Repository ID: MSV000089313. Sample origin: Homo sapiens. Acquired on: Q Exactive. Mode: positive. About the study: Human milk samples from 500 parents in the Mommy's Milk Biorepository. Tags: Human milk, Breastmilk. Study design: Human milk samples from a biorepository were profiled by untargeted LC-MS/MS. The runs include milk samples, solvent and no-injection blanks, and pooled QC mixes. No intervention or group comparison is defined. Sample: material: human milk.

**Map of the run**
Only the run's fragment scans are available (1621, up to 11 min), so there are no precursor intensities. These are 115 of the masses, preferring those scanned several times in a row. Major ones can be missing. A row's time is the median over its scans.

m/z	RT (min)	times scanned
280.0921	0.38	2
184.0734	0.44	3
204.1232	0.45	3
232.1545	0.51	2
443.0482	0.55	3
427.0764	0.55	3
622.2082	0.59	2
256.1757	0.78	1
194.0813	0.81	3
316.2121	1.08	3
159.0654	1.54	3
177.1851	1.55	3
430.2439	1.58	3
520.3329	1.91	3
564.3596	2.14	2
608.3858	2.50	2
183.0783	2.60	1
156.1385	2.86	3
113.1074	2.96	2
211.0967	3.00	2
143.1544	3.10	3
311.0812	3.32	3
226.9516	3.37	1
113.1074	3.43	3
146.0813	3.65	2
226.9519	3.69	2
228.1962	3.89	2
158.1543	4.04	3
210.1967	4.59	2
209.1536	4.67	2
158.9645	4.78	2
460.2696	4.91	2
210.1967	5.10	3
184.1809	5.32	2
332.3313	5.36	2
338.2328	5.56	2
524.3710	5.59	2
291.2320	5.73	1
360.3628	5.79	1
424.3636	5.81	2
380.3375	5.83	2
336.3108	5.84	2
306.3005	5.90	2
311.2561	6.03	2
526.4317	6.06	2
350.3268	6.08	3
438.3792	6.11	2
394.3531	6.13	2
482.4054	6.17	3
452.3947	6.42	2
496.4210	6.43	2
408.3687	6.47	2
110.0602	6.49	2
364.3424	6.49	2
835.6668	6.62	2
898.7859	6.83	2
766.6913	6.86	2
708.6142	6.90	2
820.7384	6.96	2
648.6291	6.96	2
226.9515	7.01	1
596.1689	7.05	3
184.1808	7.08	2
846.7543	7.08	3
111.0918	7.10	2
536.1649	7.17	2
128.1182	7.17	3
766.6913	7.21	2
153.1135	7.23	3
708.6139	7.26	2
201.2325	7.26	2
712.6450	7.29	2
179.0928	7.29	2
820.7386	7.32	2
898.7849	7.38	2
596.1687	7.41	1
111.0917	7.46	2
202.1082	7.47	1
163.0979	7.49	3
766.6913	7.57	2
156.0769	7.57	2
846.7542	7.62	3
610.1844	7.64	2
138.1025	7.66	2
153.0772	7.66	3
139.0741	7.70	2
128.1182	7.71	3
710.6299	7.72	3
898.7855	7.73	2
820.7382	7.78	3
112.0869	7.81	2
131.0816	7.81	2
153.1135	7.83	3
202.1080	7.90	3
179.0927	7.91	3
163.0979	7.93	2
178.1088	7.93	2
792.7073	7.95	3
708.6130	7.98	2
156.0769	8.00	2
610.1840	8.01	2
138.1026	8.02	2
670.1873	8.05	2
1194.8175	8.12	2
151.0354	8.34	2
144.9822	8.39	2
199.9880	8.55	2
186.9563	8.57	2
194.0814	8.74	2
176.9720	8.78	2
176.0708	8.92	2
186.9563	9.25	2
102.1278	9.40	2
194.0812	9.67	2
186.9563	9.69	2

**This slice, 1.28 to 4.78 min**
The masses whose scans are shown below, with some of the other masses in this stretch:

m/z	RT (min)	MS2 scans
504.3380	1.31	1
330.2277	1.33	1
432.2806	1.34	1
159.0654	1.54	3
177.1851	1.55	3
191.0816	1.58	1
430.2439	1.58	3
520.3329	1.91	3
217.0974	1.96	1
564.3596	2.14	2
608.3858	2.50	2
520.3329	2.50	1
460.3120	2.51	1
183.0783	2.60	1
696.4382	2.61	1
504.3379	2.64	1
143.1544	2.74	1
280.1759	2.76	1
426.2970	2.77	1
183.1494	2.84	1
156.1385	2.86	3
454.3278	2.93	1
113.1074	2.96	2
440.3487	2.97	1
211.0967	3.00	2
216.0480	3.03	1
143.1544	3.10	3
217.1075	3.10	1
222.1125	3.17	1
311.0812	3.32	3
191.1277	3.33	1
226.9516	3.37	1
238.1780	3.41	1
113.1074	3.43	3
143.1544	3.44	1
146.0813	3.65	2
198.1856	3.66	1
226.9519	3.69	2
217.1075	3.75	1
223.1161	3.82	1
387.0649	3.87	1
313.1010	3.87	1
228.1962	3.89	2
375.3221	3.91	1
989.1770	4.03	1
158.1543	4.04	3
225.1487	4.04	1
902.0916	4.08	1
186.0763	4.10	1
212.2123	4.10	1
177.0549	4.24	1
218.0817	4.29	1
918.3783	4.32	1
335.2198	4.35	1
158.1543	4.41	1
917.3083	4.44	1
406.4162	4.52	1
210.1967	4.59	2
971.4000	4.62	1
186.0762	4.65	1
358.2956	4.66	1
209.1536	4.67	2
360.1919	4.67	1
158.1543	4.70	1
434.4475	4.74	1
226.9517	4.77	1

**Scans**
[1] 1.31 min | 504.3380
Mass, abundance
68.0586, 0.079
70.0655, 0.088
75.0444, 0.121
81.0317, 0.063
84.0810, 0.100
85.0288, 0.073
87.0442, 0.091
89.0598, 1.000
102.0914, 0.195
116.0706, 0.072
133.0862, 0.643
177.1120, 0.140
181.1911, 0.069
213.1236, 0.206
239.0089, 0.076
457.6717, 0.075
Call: C22H50NO11+; most likely C22H46O11 as [M+NH4]+. No structure assigned. Confidence 0.88. Likely class: Organooxygen compounds.
Peak assignments: 75.0444: C3H7O2+; 85.0288: C4H5O2+; 87.0442: C4H7O2+; 89.0598: C4H9O2+; 133.0862: C6H13O3+; 177.1120: C8H17O4+

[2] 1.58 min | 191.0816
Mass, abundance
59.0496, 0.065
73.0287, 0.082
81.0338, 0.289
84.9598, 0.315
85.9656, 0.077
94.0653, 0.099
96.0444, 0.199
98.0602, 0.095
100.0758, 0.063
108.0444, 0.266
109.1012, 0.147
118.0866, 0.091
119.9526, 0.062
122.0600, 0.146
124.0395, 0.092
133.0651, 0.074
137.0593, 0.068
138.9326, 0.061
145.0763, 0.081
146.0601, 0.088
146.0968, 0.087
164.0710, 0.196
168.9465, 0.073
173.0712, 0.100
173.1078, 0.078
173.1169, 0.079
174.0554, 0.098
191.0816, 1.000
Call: Ion formula probably C10H11N2O2+. Confidence 0.83.
Peak assignments: 59.0496: C3H7O+ (loss of C7H4N2O); 73.0287: C3H5O2+ (loss of C7H6N2); 81.0338: C5H5O+ (loss of C5H6N2O); 94.0653: C6H8N+ (loss of C4H3NO2); 96.0444: C5H6NO+ (loss of C5H5NO); 98.0602: C5H8NO+ (loss of C5H3NO); 108.0444: C6H6NO+ (loss of C4H5NO); 122.0600: C7H8NO+ (loss of C3H3NO); 124.0395: C6H6NO2+ (loss of C4H5N); 133.0651: C9H9O+ (loss of CH2N2O); 137.0593: C8H9O2+ (loss of C2H2N2); 145.0763: C9H9N2+ (loss of CH2O2); 146.0601: C9H8NO+ (loss of CH3NO); 164.0710: C9H10NO2+ (loss of HCN); 173.0712: C10H9N2O+ (loss of H2O); 174.0554: C10H8NO2+ (loss of NH3); 191.0816: C10H11N2O2+ precursor

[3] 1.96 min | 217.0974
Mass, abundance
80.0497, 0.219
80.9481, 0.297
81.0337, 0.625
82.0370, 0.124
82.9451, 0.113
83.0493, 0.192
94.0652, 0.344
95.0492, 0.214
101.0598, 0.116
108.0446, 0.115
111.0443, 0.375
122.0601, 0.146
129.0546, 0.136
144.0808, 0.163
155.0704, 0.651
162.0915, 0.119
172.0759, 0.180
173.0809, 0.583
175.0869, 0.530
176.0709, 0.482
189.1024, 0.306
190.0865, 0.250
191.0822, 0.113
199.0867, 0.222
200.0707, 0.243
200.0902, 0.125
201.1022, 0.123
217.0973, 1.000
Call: Composition C12H13N2O2+; not identified further. Confidence 0.99.
Peak assignments: 80.0497: C5H6N+ (loss of C7H7NO2); 81.0337: C5H5O+ (loss of C7H8N2O); 83.0493: C5H7O+ (loss of C7H6N2O); 94.0652: C6H8N+ (loss of C6H5NO2); 95.0492: C6H7O+ (loss of C6H6N2O); 101.0598: C5H9O2+ (loss of C7H4N2); 108.0446: C6H6NO+ (loss of C6H7NO); 111.0443: C6H7O2+ (loss of C6H6N2); 122.0601: C7H8NO+ (loss of C5H5NO); 144.0808: C10H10N+ (loss of C2H3NO2); 162.0915: C10H12NO+ (loss of C2HNO); 172.0759: C11H10NO+ (loss of CH3NO); 175.0869: C10H11N2O+ (loss of C2H2O); 176.0709: C10H10NO2+ (loss of C2H3N); 189.1024: C11H13N2O+ (loss of CO); 190.0865: C11H12NO2+ (loss of HCN); 191.0822: C10H11N2O2+ (loss of C2H2); 199.0867: C12H11N2O+ (loss of H2O); 200.0707: C12H10NO2+ (loss of NH3); 217.0973: C12H13N2O2+ precursor

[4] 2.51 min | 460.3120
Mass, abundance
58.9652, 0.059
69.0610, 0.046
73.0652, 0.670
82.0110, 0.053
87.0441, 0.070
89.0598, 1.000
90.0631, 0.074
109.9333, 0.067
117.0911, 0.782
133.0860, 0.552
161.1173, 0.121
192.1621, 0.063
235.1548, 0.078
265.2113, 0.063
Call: [M+NH4]+ of C20H42O10, probably PEG-10EO, CCOCCOCCOCCOCCOCCOCCOCCOCCOCCO. Confidence 0.73. Likely class: Organooxygen compounds.
Peak assignments: 73.0652: C4H9O+ from *CCOCC; 87.0441: C4H7O2+; 89.0598: C4H9O2+; 117.0911: C6H13O2+ from *CCOCCOCC; 133.0860: C6H13O3+; 161.1173: C8H17O3+ from *CCOCCOCCOCC; 235.1548: C11H23O5+ from *COCCOCCOCCOCCOCC
Structure candidates for C20H42O10 [M+NH4]+, most likely first: PEG-10EO, CCOCCOCCOCCOCCOCCOCCOCCOCCOCCO 73%; none of these 27%

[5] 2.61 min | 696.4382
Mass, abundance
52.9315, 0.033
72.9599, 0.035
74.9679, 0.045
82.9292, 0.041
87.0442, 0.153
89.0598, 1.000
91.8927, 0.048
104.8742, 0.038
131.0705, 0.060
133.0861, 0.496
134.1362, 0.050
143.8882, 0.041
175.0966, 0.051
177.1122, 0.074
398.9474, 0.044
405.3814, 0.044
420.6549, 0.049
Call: [M+NH4]+ of C30H62O16, probably HO-PEG15-OH, OCCOCCOCCOCCOCCOCCOCCOCCOCCOCCOCCOCCOCCOCCOCCO. Confidence 0.87. Likely class: Organooxygen compounds.
Peak assignments: 87.0442: C4H7O2+; 89.0598: C4H9O2+ from *CCOCCO; 131.0705: C6H11O3+; 133.0861: C6H13O3+ from *CCOCCOCCO; 175.0966: C8H15O4+; 177.1122: C8H17O4+ from *CCOCCOCCOCCO
Structure candidates for C30H62O16 [M+NH4]+, most likely first: HO-PEG15-OH, OCCOCCOCCOCCOCCOCCOCCOCCOCCOCCOCCOCCOCCOCCOCCO 87%; none of these 13%

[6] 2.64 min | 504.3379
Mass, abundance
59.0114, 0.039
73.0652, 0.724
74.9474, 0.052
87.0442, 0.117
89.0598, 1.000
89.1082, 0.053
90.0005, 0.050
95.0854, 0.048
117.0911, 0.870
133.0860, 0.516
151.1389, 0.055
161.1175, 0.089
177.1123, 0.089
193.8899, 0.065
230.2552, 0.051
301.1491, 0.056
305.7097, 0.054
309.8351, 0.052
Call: [M+NH4]+ of C22H46O11; best candidate, uncertain: CCOCCOCCOCCOCCOCCOCCOCCOCCOCCOCCO. Confidence 0.61. Likely class: Organooxygen compounds.
Peak assignments: 73.0652: C4H9O+; 87.0442: C4H7O2+; 89.0598: C4H9O2+; 95.0854: C7H11+; 117.0911: C6H13O2+; 133.0860: C6H13O3+; 161.1175: C8H17O3+; 177.1123: C8H17O4+; 301.1491: C11H25O9+
Structure candidates for C22H46O11 [M+NH4]+, most likely first: CCOCCOCCOCCOCCOCCOCCOCCOCCOCCOCCO 61%; none of these 39%

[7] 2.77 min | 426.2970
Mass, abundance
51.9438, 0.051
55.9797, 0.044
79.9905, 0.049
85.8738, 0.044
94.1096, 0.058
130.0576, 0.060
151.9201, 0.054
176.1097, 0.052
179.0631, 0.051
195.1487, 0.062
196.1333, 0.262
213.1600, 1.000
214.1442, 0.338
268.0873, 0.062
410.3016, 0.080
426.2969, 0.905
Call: Tentative formulas, best first: C22H40N3O5+ 0.25. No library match.

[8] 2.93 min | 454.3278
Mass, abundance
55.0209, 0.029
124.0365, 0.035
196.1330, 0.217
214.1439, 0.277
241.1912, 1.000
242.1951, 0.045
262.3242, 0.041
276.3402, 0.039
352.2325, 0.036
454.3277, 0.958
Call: Ion formula probably C24H44N3O5+. Confidence 0.82. Likely class: Carboxylic acids and derivatives.
Peak assignments: 196.1330: C11H18NO2+; 214.1439: C11H20NO3+; 241.1912: C13H25N2O2+; 454.3277: C24H44N3O5+ precursor

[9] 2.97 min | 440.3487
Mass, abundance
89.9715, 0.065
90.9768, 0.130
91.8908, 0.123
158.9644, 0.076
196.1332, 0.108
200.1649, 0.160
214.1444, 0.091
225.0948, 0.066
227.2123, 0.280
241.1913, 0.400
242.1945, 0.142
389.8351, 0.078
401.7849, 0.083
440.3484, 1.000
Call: Tentative formulas, best first: C24H46N3O4+ 0.36. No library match.

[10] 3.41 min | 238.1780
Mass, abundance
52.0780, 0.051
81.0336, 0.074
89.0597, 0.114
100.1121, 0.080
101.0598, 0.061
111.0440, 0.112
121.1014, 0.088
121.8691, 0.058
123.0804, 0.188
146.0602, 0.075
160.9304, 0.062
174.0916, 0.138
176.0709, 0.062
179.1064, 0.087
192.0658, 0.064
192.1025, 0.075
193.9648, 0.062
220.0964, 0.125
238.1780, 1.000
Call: Composition C12H25NNaO2+; not identified further. This ion alone may not settle the call.

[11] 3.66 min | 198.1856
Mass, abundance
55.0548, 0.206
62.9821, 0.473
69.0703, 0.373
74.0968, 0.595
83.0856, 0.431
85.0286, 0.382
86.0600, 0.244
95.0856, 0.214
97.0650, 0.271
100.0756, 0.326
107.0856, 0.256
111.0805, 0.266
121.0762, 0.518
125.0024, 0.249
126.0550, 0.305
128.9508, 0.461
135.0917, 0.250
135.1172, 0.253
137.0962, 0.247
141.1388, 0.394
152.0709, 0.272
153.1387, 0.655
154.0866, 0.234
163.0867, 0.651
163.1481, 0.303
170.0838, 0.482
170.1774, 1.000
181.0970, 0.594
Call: C12H24NO+; most likely C12H23NO as [M+H]+. No structure assigned. Some main peaks are unassigned, so the spectrum may be mixed.

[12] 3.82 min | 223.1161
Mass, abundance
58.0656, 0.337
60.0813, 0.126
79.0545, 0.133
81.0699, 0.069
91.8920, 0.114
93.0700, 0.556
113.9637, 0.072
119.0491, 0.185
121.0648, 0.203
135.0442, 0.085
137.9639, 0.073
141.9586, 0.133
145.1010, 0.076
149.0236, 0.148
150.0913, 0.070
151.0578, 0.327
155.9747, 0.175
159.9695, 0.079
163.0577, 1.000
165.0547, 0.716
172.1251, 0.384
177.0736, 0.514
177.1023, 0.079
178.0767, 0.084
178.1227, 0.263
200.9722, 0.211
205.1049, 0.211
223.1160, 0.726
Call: C13H19OS+; most likely C13H18OS as [M+H]+. No structure assigned. Confidence 0.75.
Peak assignments: 79.0545: C6H7+ (loss of C7H12OS); 81.0699: C6H9+ (loss of C7H10OS); 93.0700: C7H9+ (loss of C6H10OS); 119.0491: C8H7O+ (loss of C5H12S); 121.0648: C8H9O+ (loss of C5H10S); 145.1010: C11H13+ (loss of C2H6OS); 151.0578: C9H11S+ (loss of C4H8O); 163.0577: C10H11S+ (loss of C3H8O); 172.1251: C13H16+•; 177.0736: C11H13S+ (loss of C2H6O); 205.1049: C13H17S+ (loss of H2O); 223.1160: C13H19OS+ precursor

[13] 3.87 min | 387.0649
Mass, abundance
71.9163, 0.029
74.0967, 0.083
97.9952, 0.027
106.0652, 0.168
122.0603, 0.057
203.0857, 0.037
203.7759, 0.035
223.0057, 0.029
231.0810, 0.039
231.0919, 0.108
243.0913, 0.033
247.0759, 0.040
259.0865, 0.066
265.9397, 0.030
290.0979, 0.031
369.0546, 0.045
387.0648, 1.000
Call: Ion formula probably C18H15N2O6S+. Confidence 0.60.
Peak assignments: 106.0652: C7H8N+; 122.0603: C7H8NO+; 223.0057: C10H7O4S+ (loss of C8H8N2O2); 231.0810: C17H11O+ (loss of CH4N2O5S); 231.0919: C16H11N2+ (loss of C2H4O6S); 243.0913: C17H11N2+ (loss of CH4O6S); 247.0759: C17H11O2+ (loss of CH4N2O4S); 259.0865: C17H11N2O+ (loss of CH4O5S); 369.0546: C18H13N2O5S+ (loss of H2O); 387.0648: C18H15N2O6S+ precursor
Structure candidates for C18H14N2O6S [M+H]+, most likely first: Cc1ccc(N=Nc2c(O)c(C(=O)O)cc3ccccc23)c(S(=O)(=O)O)c1 36%; Cc1ccc(N=Nc2c(O)c(C(=O)O)cc3ccccc23)cc1S(=O)(=O)O 13%; Cc1ccc(N=Nc2cc(C(=O)O)c(O)c3ccccc23)c(S(=O)(=O)O)c1 6%; none of these 45%

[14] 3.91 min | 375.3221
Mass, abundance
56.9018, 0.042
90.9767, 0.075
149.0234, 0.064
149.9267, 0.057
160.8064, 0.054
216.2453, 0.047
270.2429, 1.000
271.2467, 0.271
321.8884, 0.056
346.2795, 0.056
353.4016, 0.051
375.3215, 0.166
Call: Tentative formulas, best first: C20H43N2O4+ 0.13. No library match.

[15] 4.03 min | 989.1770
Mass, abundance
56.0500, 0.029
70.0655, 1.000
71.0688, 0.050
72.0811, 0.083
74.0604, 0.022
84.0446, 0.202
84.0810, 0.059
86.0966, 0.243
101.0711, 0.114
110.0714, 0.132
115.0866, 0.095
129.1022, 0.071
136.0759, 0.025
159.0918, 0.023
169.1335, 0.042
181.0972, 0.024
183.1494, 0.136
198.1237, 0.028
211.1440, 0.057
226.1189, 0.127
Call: Fragments with one fitting formula: 129.1022 C6H13N2O+, 115.0866 C5H11N2O+, 110.0714 C5H8N3+, 101.0711 C4H9N2O+, 86.0966 C5H12N+, 84.0810 C5H10N+, 84.0446 C4H6NO+, 72.0811 C4H10N+, 70.0655 C4H8N+. Often a marker: 86.0966 (leucine or isoleucine immonium), 84.0446 (glutamate or glutamine fragment), 70.0655 (proline immonium); isomers are possible. No formula scored well. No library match.

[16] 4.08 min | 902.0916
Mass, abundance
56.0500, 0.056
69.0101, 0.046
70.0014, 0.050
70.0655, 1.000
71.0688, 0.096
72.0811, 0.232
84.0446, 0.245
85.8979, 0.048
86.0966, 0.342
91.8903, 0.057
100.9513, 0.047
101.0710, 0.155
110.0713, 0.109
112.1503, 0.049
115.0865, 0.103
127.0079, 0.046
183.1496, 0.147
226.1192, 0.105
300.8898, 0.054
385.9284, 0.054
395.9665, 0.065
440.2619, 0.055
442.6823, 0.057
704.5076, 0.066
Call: Fragments with one fitting formula: 115.0865 C5H11N2O+, 110.0713 C5H8N3+, 101.0710 C4H9N2O+, 86.0966 C5H12N+, 84.0446 C4H6NO+, 72.0811 C4H10N+, 70.0655 C4H8N+, 56.0500 C3H6N+. Often a marker: 86.0966 (leucine or isoleucine immonium), 84.0446 (glutamate or glutamine fragment), 70.0655 (proline immonium); isomers are possible. No formula scored well. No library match.

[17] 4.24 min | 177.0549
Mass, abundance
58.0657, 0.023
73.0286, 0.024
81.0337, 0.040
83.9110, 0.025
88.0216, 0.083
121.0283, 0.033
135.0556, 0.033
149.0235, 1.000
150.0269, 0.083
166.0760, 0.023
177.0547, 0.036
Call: [M+H-H2O]+ of C10H10O4, probably Monoethyl phthalate, CCOC(=O)c1ccccc1C(=O)O. Confidence 0.74.
Peak assignments: 149.0235: C8H5O3+ (loss of C2H4); 177.0547: C10H9O3+ precursor
Structure candidates for C10H10O4 [M+H-H2O]+, most likely first: Monoethyl phthalate, CCOC(=O)c1ccccc1C(=O)O 74%; none of these 26%

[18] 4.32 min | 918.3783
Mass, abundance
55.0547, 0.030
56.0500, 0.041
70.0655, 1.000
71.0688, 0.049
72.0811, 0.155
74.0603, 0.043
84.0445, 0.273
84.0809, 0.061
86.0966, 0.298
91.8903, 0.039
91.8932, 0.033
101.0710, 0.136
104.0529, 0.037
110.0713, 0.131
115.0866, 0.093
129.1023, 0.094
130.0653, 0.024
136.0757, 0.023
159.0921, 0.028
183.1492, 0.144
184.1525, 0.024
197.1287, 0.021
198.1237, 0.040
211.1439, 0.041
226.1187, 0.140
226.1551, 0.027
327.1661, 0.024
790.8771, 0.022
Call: Fragments with one fitting formula: 129.1023 C6H13N2O+, 115.0866 C5H11N2O+, 110.0713 C5H8N3+, 101.0710 C4H9N2O+, 86.0966 C5H12N+, 84.0809 C5H10N+, 84.0445 C4H6NO+, 72.0811 C4H10N+, 70.0655 C4H8N+. Often a marker: 86.0966 (leucine or isoleucine immonium), 84.0445 (glutamate or glutamine fragment), 70.0655 (proline immonium); isomers are possible. No formula scored well. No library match.

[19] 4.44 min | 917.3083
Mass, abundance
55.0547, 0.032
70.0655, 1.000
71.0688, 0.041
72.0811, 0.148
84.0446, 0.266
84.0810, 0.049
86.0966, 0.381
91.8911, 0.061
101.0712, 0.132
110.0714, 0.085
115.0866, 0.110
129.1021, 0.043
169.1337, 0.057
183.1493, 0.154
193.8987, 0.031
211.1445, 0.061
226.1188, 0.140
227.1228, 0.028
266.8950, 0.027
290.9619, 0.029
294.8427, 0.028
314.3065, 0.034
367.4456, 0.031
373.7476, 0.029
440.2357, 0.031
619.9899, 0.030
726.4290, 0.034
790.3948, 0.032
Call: Fragments with one fitting formula: 169.1337 C9H17N2O+, 115.0866 C5H11N2O+, 110.0714 C5H8N3+, 101.0712 C4H9N2O+, 86.0966 C5H12N+, 84.0446 C4H6NO+, 72.0811 C4H10N+, 70.0655 C4H8N+. Often a marker: 86.0966 (leucine or isoleucine immonium), 84.0446 (glutamate or glutamine fragment), 70.0655 (proline immonium); isomers are possible. No formula scored well. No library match.

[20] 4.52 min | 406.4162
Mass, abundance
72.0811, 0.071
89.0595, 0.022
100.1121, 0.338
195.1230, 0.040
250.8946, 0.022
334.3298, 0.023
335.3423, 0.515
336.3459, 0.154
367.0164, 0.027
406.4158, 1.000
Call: Fragments with one fitting formula: 100.1121 C6H14N+, 72.0811 C4H10N+. Tentative formulas, best first: C26H52N3+ 0.11. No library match.

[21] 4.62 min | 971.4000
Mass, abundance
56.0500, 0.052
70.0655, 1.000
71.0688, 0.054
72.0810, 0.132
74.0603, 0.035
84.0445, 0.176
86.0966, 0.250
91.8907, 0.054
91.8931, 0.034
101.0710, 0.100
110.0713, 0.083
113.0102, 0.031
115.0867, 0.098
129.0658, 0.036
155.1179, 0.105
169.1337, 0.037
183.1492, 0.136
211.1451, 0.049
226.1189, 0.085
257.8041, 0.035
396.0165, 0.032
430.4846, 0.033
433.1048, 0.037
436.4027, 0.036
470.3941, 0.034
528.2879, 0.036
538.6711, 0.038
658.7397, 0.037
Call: Fragments with one fitting formula: 155.1179 C8H15N2O+, 115.0867 C5H11N2O+, 110.0713 C5H8N3+, 101.0710 C4H9N2O+, 86.0966 C5H12N+, 84.0445 C4H6NO+, 72.0810 C4H10N+, 70.0655 C4H8N+, 56.0500 C3H6N+. Often a marker: 86.0966 (leucine or isoleucine immonium), 84.0445 (glutamate or glutamine fragment), 70.0655 (proline immonium); isomers are possible. No formula scored well. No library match.

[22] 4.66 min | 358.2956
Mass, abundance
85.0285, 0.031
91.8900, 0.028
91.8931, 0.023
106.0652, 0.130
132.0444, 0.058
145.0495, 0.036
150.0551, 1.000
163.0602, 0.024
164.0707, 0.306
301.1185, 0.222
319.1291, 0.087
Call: Ion formula probably C20H40NO4+. This scan alone may not settle the call.

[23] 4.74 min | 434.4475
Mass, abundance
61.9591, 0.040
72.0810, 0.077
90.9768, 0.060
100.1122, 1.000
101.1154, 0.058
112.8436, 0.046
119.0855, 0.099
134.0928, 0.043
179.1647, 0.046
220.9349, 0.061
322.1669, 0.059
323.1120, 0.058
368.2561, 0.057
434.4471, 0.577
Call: Fragments with one fitting formula: 119.0855 C9H11+, 100.1122 C6H14N+, 72.0810 C4H10N+. No formula scored well. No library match.

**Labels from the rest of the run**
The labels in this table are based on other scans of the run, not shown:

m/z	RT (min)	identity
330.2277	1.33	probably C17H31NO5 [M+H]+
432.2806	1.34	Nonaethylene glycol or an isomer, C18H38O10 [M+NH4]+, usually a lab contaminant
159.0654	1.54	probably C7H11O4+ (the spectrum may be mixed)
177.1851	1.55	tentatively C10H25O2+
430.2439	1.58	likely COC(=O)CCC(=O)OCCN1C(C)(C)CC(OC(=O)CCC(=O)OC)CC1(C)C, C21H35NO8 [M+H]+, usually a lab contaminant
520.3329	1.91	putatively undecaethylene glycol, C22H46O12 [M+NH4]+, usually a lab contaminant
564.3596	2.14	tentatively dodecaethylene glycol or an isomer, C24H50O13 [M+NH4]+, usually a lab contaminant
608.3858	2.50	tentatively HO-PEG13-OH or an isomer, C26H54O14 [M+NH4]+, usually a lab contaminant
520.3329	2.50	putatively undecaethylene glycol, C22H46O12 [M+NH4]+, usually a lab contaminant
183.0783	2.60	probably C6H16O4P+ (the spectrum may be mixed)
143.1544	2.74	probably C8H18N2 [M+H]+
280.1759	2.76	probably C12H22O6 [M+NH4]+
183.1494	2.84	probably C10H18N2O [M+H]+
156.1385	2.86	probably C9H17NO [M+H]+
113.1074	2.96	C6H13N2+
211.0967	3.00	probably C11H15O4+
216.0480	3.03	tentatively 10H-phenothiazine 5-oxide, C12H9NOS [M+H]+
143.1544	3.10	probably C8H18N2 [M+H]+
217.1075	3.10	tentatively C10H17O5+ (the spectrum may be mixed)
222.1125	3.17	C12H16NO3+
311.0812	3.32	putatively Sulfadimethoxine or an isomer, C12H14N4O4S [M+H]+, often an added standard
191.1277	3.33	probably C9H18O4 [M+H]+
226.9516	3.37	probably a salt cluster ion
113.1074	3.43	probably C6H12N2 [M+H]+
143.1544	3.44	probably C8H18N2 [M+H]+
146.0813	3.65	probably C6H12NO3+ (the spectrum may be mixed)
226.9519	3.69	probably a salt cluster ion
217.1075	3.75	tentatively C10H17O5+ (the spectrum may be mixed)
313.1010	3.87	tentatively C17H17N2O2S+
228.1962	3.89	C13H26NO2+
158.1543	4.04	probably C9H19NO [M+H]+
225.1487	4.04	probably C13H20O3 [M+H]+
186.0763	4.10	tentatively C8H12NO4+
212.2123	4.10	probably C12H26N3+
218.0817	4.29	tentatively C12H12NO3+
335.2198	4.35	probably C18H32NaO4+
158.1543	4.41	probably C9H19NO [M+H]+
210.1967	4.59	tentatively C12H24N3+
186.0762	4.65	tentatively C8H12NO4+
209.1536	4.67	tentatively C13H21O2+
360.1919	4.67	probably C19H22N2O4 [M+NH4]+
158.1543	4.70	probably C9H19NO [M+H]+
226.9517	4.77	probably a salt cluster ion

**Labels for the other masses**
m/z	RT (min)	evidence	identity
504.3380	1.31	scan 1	probably C22H46O11 [M+NH4]+
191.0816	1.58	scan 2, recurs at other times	tentatively C10H11N2O2+ (perhaps background, or a peak's tail)
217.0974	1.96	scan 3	C12H13N2O2+
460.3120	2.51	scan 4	likely PEG-10EO, C20H42O10 [M+NH4]+, usually a lab contaminant
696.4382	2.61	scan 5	likely HO-PEG15-OH, C30H62O16 [M+NH4]+, usually a lab contaminant
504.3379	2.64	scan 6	tentatively CCOCCOCCOCCOCCOCCOCCOCCOCCOCCOCCO, C22H46O11 [M+NH4]+, usually a lab contaminant
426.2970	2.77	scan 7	unknown
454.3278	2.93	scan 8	tentatively C24H44N3O5+
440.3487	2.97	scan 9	unknown
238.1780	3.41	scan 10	probably C12H25NNaO2+
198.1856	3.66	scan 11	probably C12H23NO [M+H]+ (the spectrum may be mixed)
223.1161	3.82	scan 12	probably C13H18OS [M+H]+
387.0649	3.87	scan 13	tentatively C18H15N2O6S+
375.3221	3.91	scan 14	unknown
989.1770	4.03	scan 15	unknown
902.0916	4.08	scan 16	unknown
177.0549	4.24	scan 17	likely Monoethyl phthalate, C10H10O4 [M+H-H2O]+, usually a lab contaminant
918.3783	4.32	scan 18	unknown
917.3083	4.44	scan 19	unknown
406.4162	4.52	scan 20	unknown
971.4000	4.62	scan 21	unknown
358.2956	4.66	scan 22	tentatively C20H40NO4+
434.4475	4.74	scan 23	unknown